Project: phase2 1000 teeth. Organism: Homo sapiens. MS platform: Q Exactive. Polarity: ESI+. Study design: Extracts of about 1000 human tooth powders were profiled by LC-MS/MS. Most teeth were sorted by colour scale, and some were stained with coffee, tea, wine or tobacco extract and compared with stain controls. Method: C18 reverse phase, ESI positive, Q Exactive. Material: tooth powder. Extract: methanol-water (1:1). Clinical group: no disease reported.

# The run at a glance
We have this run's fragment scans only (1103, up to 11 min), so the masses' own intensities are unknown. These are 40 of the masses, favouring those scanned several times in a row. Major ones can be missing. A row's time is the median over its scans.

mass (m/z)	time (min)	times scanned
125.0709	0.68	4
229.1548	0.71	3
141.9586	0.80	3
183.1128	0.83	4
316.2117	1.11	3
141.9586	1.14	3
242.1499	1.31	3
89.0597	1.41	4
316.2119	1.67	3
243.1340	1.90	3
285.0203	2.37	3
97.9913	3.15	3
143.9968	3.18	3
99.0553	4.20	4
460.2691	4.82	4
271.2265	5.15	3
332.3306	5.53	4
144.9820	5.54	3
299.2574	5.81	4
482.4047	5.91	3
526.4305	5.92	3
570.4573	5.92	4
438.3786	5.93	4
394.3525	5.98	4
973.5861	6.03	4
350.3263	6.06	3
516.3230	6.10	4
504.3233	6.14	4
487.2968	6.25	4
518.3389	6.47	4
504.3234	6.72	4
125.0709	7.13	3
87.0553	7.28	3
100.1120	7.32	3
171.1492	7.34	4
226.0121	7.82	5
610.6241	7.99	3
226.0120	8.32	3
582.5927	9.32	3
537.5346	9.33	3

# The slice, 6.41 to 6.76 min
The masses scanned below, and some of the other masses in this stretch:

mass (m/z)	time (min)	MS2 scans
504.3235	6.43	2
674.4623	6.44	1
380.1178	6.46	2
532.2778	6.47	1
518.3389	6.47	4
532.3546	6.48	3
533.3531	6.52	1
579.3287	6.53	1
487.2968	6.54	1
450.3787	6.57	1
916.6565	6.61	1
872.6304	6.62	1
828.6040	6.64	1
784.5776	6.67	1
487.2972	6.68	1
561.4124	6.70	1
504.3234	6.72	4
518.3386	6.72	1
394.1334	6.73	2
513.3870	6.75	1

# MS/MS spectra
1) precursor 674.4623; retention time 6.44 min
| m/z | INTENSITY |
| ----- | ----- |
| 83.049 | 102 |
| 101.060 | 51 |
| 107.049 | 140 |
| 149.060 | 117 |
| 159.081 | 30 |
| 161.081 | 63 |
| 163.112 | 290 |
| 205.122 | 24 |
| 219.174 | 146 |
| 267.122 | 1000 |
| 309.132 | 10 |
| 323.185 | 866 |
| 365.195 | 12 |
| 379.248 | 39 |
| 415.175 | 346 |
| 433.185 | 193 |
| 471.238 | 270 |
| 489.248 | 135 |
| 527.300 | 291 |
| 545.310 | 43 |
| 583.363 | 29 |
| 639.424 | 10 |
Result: Peaks explained: 323.185 C18H27O5+, 267.122 C14H19O5+. [M+NH4]+ of C39H60O8, probably CC(C)(C)c1cc(CCC(=O)OCC(CO)(CO)COC(=O)CCc2cc(C(C)(C)C)c(O)c(C(C)(C)C)c2)cc(C(C)(C)C)c1O. (p = 0.77).
Structure candidates for C39H60O8 [M+NH4]+, most likely first:
  0.77 CC(C)(C)c1cc(CCC(=O)OCC(CO)(CO)COC(=O)CCc2cc(C(C)(C)C)c(O)c(C(C)(C)C)c2)cc(C(C)(C)C)c1O
  0.23 something else

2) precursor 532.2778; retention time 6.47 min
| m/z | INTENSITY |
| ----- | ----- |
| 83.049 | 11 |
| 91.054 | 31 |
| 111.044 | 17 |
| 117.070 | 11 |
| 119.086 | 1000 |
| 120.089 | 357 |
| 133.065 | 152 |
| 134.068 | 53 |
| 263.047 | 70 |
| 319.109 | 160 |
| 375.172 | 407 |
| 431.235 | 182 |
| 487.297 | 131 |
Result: Fragments with one fitting formula: 119.086 C9H11+. Candidate ion formulas, none certain: C29H39N3NaO5+, score 0.14. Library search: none.

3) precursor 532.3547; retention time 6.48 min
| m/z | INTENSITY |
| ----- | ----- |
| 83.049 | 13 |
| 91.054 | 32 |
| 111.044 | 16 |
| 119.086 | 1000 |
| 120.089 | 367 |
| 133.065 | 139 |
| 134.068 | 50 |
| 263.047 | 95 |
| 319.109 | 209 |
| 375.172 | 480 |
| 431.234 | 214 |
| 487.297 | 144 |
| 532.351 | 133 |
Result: Precursor loses C2H7N to 487.297. Fragments with one fitting formula: 119.086 C9H11+. No formula scored well. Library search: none.

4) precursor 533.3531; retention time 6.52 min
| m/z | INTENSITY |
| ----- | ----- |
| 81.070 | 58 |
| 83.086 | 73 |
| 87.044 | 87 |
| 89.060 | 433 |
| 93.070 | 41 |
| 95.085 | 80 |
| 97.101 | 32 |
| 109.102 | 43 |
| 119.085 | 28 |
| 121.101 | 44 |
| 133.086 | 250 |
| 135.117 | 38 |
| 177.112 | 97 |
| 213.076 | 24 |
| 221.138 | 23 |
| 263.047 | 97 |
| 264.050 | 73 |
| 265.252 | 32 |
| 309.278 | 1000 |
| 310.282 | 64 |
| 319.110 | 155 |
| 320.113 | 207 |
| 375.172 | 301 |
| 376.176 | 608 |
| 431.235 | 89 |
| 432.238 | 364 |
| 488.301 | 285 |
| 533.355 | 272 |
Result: Fragments with one fitting formula: 133.086 C6H13O3+, 95.085 C7H11+, 89.060 C4H9O2+, 87.044 C4H7O2+, 83.086 C6H11+. Often a marker: 133.086 (polyethylene glycol unit), 89.060 (polyethylene glycol unit); isomers are possible. No formula scored well. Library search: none.

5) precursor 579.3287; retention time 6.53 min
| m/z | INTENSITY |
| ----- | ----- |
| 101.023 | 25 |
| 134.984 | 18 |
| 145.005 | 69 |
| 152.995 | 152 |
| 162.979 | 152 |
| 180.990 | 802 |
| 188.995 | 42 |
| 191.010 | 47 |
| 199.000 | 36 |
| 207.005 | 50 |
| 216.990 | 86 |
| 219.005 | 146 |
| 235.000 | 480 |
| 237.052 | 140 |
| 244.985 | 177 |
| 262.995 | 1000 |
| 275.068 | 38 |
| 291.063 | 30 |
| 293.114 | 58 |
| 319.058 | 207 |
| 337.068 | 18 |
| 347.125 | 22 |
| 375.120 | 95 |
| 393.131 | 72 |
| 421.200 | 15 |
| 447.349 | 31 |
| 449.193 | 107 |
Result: Ion formula probably C28H52O10P+. (p = 0.67)

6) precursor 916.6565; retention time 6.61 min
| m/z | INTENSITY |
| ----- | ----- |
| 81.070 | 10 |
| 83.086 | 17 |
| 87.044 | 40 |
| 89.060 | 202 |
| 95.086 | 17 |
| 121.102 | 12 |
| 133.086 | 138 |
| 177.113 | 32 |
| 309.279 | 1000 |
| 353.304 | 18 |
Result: Peaks explained: 309.279 C20H37O2+, 89.060 C4H9O2+. Likely CCCCCCCCC=CCCCCCCCC(=O)OCCOCCOCCOCCOCCOCCOCCOCCOCCOCCOCCOCCOCCOCCO or a close isomer (C46H90O16, [M+NH4]+). (p = 0.75)

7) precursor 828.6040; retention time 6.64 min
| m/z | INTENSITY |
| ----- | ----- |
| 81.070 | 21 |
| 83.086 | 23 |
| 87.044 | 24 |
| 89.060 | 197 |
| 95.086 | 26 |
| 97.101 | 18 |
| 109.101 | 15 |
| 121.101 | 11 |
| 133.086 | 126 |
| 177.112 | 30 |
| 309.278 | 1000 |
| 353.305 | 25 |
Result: Tentatively CCCCCCCCC=CCCCCCCCC(=O)OCCOCCOCCOCCOCCOCCOCCOCCOCCOCCOCCOCCO or a related isomer (C42H82O14, [M+NH4]+). (p = 0.68)

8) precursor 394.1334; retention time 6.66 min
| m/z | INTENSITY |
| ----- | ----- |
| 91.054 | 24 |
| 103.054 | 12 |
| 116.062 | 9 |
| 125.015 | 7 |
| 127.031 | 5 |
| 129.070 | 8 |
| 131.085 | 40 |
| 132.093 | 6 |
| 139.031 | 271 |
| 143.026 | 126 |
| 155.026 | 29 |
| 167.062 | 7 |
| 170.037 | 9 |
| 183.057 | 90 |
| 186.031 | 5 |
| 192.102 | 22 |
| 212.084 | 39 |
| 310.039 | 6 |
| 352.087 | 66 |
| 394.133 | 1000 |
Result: Precursor loses C3H6 to 352.087. Candidate ion formulas, none certain: C21H26Cl2NO2+, score 0.53; C20H26ClNO3P+, score 0.10. The first would be C21H25Cl2NO2 as [M+H]+. Assuming C21H26Cl2NO2+: peaks explained: 352.087 C18H20Cl2NO2+, 183.057 C10H12ClO+, 143.026 C7H8ClO+, 139.031 C8H8Cl+. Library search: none.

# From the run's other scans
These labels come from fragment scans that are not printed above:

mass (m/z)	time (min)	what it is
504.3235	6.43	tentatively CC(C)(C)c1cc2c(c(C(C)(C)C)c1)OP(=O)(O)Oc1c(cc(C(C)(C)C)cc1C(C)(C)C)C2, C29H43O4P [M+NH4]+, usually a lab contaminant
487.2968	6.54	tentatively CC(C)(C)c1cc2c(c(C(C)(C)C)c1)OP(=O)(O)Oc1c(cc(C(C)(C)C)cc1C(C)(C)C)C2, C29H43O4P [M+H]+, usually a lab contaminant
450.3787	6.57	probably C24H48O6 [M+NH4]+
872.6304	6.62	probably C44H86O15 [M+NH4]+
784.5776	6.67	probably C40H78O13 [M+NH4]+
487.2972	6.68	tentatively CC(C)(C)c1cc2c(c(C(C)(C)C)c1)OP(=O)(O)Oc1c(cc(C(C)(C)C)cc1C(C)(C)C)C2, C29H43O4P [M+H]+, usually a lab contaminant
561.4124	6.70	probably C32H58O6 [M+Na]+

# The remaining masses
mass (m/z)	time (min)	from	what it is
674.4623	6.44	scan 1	likely CC(C)(C)c1cc(CCC(=O)OCC(CO)(CO)COC(=O)CCc2cc(C(C)(C)C)c(O)c(C(C)(C)C)c2)cc(C(C)(C)C)c1O, C39H60O8 [M+NH4]+, usually a lab contaminant
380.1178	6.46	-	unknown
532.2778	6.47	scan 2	unknown
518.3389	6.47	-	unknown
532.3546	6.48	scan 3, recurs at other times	unknown (perhaps background, or a peak's tail)
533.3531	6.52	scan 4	unknown
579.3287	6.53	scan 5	tentatively C28H52O10P+
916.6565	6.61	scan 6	likely CCCCCCCCC=CCCCCCCCC(=O)OCCOCCOCCOCCOCCOCCOCCOCCOCCOCCOCCOCCOCCOCCO or an isomer, C46H90O16 [M+NH4]+, usually a lab contaminant
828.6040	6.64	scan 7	tentatively CCCCCCCCC=CCCCCCCCC(=O)OCCOCCOCCOCCOCCOCCOCCOCCOCCOCCOCCOCCO or an isomer, C42H82O14 [M+NH4]+, usually a lab contaminant
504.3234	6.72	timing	probably [M+NH4]+ of the molecule that gives 487.2972 (C29H43O4P), usually a lab contaminant
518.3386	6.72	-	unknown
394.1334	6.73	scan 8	unknown
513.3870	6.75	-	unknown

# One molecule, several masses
- At 6.68 min, 2 masses probably come from one molecule, tentatively CC(C)(C)c1cc2c(c(C(C)(C)C)c1)OP(=O)(O)Oc1c(cc(C(C)(C)C)cc1C(C)(C)C)C2 (C29H43O4P), usually a lab contaminant: 487.2972 [M+H]+ and 504.3234 [M+NH4]+.